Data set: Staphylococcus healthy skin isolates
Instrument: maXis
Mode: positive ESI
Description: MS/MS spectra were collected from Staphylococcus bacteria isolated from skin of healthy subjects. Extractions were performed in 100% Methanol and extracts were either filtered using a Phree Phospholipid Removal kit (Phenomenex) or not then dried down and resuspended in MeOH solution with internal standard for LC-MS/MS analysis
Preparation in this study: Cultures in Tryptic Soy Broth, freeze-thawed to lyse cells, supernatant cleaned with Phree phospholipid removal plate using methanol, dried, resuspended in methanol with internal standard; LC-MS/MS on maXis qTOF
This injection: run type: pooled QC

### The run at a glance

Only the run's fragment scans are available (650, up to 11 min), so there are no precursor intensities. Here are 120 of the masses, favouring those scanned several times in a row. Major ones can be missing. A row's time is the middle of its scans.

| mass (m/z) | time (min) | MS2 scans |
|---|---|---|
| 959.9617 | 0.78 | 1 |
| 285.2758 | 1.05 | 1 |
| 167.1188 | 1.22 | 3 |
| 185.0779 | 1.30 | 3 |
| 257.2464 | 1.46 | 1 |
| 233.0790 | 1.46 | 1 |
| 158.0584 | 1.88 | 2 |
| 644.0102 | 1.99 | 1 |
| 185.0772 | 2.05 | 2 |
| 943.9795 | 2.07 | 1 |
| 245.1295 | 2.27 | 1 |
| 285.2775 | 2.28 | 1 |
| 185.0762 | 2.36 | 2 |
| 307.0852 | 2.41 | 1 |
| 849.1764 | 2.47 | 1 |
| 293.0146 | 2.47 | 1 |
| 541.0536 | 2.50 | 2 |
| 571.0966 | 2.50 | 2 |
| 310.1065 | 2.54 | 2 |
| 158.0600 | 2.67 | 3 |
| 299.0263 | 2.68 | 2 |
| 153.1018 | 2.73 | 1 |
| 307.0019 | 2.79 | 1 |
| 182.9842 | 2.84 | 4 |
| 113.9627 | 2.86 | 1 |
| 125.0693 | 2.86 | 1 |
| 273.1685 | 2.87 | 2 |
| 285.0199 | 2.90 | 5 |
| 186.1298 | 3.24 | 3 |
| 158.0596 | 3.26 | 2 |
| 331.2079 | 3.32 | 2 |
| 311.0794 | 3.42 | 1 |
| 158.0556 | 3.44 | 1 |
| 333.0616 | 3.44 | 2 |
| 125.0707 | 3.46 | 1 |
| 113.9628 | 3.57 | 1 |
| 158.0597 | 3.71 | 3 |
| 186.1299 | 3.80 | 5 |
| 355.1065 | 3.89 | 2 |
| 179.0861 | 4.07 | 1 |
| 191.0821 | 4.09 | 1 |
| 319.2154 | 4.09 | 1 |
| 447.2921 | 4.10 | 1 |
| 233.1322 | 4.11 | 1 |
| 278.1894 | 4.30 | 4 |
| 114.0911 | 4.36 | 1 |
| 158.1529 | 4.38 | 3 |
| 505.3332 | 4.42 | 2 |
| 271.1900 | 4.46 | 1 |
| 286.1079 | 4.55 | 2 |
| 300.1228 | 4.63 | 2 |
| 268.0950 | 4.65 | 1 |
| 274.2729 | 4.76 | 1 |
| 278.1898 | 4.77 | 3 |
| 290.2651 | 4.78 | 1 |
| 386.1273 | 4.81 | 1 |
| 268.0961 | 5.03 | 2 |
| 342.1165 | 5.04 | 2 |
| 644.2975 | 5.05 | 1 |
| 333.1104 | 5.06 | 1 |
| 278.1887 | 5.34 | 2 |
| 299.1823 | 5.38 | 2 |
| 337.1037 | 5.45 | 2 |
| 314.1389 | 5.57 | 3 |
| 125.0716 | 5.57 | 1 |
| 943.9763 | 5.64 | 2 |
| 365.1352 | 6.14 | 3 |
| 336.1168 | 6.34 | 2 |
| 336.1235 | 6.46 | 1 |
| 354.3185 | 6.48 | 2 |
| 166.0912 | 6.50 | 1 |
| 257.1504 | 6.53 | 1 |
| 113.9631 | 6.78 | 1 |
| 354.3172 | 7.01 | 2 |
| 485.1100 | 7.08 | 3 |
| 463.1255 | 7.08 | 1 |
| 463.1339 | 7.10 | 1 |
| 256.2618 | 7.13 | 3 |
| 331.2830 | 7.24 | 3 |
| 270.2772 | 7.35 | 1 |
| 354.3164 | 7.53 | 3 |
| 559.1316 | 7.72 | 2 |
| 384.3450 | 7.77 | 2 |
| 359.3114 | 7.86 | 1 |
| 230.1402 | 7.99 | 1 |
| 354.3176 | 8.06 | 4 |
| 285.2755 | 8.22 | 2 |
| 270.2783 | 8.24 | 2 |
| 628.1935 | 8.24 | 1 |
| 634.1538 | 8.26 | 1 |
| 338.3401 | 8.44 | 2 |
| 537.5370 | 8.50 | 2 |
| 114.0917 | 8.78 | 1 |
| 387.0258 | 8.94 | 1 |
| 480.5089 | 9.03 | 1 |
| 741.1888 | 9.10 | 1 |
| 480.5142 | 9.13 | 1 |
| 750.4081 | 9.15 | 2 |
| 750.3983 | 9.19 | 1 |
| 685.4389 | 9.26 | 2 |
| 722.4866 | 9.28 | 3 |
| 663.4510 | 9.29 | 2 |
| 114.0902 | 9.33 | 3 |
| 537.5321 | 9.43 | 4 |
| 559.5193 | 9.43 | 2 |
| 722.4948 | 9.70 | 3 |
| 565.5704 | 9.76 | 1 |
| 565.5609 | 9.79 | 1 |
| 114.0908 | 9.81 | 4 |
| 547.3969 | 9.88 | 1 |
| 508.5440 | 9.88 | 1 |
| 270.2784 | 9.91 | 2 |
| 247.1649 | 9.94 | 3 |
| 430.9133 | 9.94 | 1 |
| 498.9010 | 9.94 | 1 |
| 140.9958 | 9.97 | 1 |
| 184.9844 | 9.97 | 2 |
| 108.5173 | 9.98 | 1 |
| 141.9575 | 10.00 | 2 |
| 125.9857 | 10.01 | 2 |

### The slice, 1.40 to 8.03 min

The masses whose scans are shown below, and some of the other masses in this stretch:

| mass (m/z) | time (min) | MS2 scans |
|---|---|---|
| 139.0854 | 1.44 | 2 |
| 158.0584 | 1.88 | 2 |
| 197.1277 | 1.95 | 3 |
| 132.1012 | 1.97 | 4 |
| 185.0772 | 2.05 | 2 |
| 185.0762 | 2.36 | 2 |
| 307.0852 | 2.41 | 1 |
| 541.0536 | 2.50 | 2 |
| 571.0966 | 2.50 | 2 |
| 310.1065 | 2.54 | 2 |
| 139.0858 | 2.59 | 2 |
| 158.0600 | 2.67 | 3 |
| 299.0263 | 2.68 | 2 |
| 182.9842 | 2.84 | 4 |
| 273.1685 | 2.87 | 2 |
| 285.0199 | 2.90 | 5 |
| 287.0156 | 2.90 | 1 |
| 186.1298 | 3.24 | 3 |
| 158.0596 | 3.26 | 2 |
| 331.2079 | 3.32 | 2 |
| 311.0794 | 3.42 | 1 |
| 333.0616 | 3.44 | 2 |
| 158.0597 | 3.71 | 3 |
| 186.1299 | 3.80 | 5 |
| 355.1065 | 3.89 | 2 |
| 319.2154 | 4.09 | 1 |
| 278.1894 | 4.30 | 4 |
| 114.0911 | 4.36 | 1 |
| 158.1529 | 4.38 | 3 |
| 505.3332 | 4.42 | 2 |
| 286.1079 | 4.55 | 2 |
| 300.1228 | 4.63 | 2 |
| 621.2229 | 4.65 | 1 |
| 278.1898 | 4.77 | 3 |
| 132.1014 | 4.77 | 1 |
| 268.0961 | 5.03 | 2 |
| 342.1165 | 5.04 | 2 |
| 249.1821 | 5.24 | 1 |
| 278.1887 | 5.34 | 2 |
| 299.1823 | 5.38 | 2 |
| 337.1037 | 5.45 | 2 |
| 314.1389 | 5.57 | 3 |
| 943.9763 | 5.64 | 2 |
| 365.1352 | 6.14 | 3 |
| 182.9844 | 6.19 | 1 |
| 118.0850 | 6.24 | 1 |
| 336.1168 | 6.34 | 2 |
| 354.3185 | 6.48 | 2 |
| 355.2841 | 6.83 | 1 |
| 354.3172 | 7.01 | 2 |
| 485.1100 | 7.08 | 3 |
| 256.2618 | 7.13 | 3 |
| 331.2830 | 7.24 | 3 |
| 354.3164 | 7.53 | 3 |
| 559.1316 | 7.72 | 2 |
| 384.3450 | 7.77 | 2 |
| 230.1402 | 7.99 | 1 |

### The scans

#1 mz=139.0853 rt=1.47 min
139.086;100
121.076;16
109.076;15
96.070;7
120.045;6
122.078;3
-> C7H11N2O+; most likely C7H10N2O as [M+H]+. No structure assigned.
Structure candidates for C7H10N2O [M+H]+, most likely first: 3-(1H-imidazol-2-yl)but-3-en-1-ol, C=C(CCO)c1ncc[nH]1 (26%); 5-methyl-2-(oxiran-2-ylmethyl)-1H-imidazole, Cc1cnc(CC2CO2)[nH]1 (3%); not listed (71%)
Fragment ions: 109.076 C6H9N2+ (loss of CH2O); 121.076 C7H9N2+ (loss of H2O); 139.086 C7H11N2O+ precursor

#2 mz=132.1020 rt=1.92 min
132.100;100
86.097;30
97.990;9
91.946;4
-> C6H14NO2+; most likely C6H13NO2 as [M+H]+. No structure assigned.
Structure candidates for C6H13NO2 [M+H]+, most likely first: Isoleucine, CCC(C)C(N)C(=O)O (30%); Leucine, CC(C)CC(N)C(=O)O (6%); not listed (64%)
Fragment ions: 86.097 C5H12N+ (loss of CH2O2); 132.100 C6H14NO2+ precursor

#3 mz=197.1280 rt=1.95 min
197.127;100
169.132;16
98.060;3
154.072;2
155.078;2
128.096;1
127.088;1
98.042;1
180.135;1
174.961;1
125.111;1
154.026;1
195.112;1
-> The ion is C10H17N2O2+.
Fragment ions: 98.060 C5H8NO+ (loss of C5H9NO); 127.088 C6H11N2O+ (loss of C4H6O); 169.132 C9H17N2O+ (loss of CO); 197.127 C10H17N2O2+ precursor

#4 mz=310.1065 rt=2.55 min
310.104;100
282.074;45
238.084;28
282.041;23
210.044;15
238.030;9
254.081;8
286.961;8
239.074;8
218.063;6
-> C18H16NO4+; most likely C18H15NO4 as [M+H]+. No structure assigned. A better scan would help confirm this.
Fragment ions: 238.084 C15H12NO2+ (loss of C3H4O2); 254.081 C15H12NO3+ (loss of C3H4O); 282.074 C16H12NO4+ (loss of C2H4); 310.104 C18H16NO4+ precursor

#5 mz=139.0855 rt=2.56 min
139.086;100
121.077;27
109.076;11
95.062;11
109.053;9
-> C7H11N2O+; most likely C7H10N2O as [M+H]+. No structure assigned.
Structure candidates for C7H10N2O [M+H]+, most likely first: 3-(2-methyl-1H-imidazol-5-yl)prop-2-en-1-ol, Cc1ncc(C=CCO)[nH]1 (8%); 3-(5-methyl-1H-imidazol-4-yl)prop-2-en-1-ol, Cc1[nH]cnc1C=CCO (5%); 4-methyl-1-(oxiran-2-ylmethyl)pyrazole, Cc1cnn(CC2CO2)c1 (4%); not listed (83%)
Fragment ions: 95.062 C5H7N2+ (loss of C2H4O); 109.076 C6H9N2+ (loss of CH2O); 121.077 C7H9N2+ (loss of H2O); 139.086 C7H11N2O+ precursor

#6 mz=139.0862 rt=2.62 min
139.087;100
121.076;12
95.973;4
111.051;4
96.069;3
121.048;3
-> C7H11N2O+; most likely C7H10N2O as [M+H]+. No structure assigned.
Structure candidates for C7H10N2O [M+H]+, most likely first: 5,6-diaminobicyclo[2.2.1]hepta-2,4-dien-1-ol, NC1=C2C=CC(O)(C2)C1N (14%); 1-(2-methyl-1H-imidazol-5-yl)cyclopropan-1-ol, Cc1ncc(C2(O)CC2)[nH]1 (8%); 7-methyl-6,7-dihydro-5H-pyrrolo[1,2-a]imidazol-6-ol, CC1c2nccn2CC1O (6%); not listed (72%)
Fragment ions: 121.076 C7H9N2+ (loss of H2O); 139.087 C7H11N2O+ precursor

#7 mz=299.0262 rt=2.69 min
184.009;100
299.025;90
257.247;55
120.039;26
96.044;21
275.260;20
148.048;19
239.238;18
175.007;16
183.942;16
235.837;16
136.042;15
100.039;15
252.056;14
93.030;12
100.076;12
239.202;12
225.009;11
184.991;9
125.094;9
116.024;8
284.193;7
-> Tentative composition C10H11N4O3S2+.

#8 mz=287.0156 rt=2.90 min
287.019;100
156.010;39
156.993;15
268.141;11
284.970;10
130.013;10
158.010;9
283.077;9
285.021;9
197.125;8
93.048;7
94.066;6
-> Ranked ion formulas (unconfirmed): C10H11N2O4S2+ 0.12. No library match.

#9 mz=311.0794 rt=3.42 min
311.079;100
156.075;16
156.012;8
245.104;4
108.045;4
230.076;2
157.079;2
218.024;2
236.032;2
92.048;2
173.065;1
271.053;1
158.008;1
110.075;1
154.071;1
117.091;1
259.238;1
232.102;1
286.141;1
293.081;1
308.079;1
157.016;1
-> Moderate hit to Sulfadimethoxine, COc1cc(NS(=O)(=O)c2ccc(N)cc2)nc(OC)n1; C12H14N4O4S as [M+H]+. The formula is firmer than the structure. Could also be Sulfadoxine (COc1ncnc(NS(=O)(=O)c2ccc(N)cc2)c1OC).
Fragment ions: 108.045 C6H6NO+; 156.012 C6H6NO2S+; 156.075 C6H10N3O2+; 218.024 C6H8N3O4S+ (loss of C6H7N); 245.104 C12H13N4O2+ (loss of H2O2S); 311.079 C12H15N4O4S+ precursor

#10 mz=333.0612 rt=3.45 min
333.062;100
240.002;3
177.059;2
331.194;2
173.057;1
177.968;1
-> Comes out with scan 9, and together they fit one molecule, C12H14N4O4S, as [M+H]+ there and [M+Na]+ here. [M+Na]+ of C12H14N4O4S; best candidate, uncertain: Sulfadimethoxine, COc1cc(NS(=O)(=O)c2ccc(N)cc2)nc(OC)n1. This ion alone may not settle the call.
Fragment ions: 177.968 C4HN3NaO2S+; 333.062 C12H14N4NaO4S+ precursor

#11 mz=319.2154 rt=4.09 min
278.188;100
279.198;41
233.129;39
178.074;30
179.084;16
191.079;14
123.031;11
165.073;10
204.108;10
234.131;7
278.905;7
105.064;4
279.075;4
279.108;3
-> Tentative composition C22H27N2+. This ion alone may not settle the call.
Fragment ions: 179.084 C14H11+; 278.188 C20H24N+ (loss of C2H3N)

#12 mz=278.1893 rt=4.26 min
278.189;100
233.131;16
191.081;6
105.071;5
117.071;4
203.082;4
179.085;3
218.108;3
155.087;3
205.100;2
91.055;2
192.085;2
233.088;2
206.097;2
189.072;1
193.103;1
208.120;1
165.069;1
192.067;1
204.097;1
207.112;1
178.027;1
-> The ion is C20H24N+.
Fragment ions: 91.055 C7H7+; 105.071 C8H9+; 117.071 C9H9+; 155.087 C12H11+; 165.069 C13H9+; 179.085 C14H11+ (loss of C6H13N); 193.103 C15H13+ (loss of C5H11N); 205.100 C16H13+ (loss of C4H11N); 206.097 C15H12N+ (loss of C5H12); 233.131 C18H17+ (loss of C2H7N); 278.189 C20H24N+ precursor

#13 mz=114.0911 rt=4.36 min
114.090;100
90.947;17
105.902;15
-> Tentative composition C6H12NO+. May be an in-source fragment.

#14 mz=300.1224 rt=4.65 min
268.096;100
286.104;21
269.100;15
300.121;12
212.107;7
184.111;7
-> C17H18NO4+; most likely C17H17NO4 as [M+H]+. No structure assigned. Likely class: Coumarins and derivatives.
Structure candidates for C17H17NO4 [M+H]+, most likely first: COC(=O)c1cc2cc3c4c(c2oc1=O)CCCN4CCC3 (in silico) (20%); not listed (80%)
Fragment ions: 184.111 C13H14N+; 212.107 C14H14NO+ (loss of C3H4O3); 268.096 C16H14NO3+ (loss of CH4O); 286.104 C16H16NO4+ (loss of CH2); 300.121 C17H18NO4+ precursor

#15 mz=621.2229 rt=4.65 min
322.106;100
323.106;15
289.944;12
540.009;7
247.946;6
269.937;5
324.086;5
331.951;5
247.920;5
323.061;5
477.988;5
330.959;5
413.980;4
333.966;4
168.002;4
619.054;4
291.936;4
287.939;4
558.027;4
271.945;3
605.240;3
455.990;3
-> Appears at about the same time as scan 14, and the two masses fit one molecule, C17H17NO4, as [M+H]+ there and [2M+Na]+ here. The ion is then C34H34N2NaO8+.

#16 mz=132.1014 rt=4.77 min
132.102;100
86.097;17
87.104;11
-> C6H14NO2+; most likely C6H13NO2 as [M+H]+. No structure assigned.
Structure candidates for C6H13NO2 [M+H]+, most likely first: Leucine, CC(C)CC(N)C(=O)O (30%); Isoleucine, CCC(C)C(N)C(=O)O (7%); not listed (63%)
Fragment ions: 86.097 C5H12N+ (loss of CH2O2); 132.102 C6H14NO2+ precursor

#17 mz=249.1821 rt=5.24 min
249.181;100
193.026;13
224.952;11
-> Tentative composition C14H26NaO2+. This ion alone may not settle the call.

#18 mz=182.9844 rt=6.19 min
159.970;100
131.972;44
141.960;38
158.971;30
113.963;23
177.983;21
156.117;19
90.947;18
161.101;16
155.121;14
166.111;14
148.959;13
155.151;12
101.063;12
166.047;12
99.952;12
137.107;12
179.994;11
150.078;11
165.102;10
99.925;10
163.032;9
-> Likely inorganic or metal-containing ion. A better scan would help confirm this.

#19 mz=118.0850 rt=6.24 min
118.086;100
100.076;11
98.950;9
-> The ion is C5H12NO2+.
Fragment ions: 100.076 C5H10NO+ (loss of H2O); 118.086 C5H12NO2+ precursor

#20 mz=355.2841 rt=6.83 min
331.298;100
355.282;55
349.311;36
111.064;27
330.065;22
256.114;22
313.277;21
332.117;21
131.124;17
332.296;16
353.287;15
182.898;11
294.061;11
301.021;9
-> Mass differences fit C2H2O to 313.277. Formula: undetermined. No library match.

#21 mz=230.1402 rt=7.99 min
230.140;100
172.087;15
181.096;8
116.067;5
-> Tentative composition C12H16N5+. This ion alone may not settle the call.
Fragment ions: 172.087 C10H10N3+ (loss of C2H6N2); 230.140 C12H16N5+ precursor

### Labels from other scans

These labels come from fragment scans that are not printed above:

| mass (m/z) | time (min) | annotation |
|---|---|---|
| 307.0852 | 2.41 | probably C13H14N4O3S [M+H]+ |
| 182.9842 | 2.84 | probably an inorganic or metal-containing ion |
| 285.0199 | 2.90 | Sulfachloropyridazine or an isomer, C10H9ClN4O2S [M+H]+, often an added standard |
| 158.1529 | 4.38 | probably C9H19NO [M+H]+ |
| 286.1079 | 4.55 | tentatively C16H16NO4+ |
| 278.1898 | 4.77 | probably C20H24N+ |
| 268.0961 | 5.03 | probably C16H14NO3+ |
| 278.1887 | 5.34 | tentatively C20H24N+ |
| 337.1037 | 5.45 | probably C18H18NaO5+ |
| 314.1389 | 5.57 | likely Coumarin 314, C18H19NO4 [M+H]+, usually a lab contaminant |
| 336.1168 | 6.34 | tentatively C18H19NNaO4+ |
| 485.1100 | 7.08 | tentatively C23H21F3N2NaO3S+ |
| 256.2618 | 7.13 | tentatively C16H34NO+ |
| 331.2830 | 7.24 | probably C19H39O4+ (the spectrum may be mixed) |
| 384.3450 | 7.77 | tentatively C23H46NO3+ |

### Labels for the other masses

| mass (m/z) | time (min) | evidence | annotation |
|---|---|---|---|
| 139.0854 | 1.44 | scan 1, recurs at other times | probably C7H10N2O [M+H]+ (perhaps background, or a peak's tail) |
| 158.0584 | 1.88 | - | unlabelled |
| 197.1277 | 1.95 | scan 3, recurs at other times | C10H17N2O2+ (perhaps background, or a peak's tail) |
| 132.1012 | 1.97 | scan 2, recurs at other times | probably C6H13NO2 [M+H]+ (perhaps background, or a peak's tail) |
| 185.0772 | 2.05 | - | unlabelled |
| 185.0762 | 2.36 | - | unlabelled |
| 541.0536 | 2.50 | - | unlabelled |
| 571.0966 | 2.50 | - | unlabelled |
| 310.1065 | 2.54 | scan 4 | probably C18H15NO4 [M+H]+ |
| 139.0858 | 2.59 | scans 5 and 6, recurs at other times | probably C7H10N2O [M+H]+ (perhaps background, or a peak's tail) |
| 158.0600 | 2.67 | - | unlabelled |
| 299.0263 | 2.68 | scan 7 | tentatively C10H11N4O3S2+ |
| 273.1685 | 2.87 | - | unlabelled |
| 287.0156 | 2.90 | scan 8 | unlabelled |
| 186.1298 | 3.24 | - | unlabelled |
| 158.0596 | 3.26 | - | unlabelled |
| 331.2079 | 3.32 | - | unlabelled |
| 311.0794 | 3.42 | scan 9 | tentatively Sulfadimethoxine or an isomer, C12H14N4O4S [M+H]+, often an added standard |
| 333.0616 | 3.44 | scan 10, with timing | probably [M+Na]+ of the molecule that gives 311.0794 (tentatively Sulfadimethoxine or an isomer), often an added standard |
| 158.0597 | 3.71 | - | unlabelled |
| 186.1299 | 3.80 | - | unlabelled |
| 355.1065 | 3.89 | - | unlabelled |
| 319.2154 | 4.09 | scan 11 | tentatively C22H27N2+ |
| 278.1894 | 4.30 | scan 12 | C20H24N+ |
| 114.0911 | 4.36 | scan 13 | tentatively C6H12NO+ |
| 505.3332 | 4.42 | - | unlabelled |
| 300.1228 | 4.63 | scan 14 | probably C17H17NO4 [M+H]+ |
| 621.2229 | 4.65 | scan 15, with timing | probably [2M+Na]+ of the molecule that gives 300.1228 (C17H17NO4) |
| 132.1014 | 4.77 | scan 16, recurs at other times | probably C6H13NO2 [M+H]+ (perhaps background, or a peak's tail) |
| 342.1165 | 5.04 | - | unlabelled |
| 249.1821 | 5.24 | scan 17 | tentatively C14H26NaO2+ |
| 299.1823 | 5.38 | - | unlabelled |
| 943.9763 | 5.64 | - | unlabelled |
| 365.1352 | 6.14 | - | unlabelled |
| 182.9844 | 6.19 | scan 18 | probably an inorganic or metal-containing ion |
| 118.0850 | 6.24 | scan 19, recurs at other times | C5H12NO2+ (perhaps background, or a peak's tail) |
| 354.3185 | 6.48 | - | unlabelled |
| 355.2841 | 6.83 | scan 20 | unlabelled |
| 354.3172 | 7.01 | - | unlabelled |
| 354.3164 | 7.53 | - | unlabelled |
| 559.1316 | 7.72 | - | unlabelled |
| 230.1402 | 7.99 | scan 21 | tentatively C12H16N5+ |

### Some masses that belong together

- At 3.42 min, 2 masses probably come from one molecule, tentatively Sulfadimethoxine or an isomer (C12H14N4O4S), often an added standard: 311.0794 [M+H]+ and 333.0616 [M+Na]+.
- At 4.63 min, 2 masses probably come from one molecule, C17H17NO4: 300.1228 [M+H]+ and 621.2229 [2M+Na]+.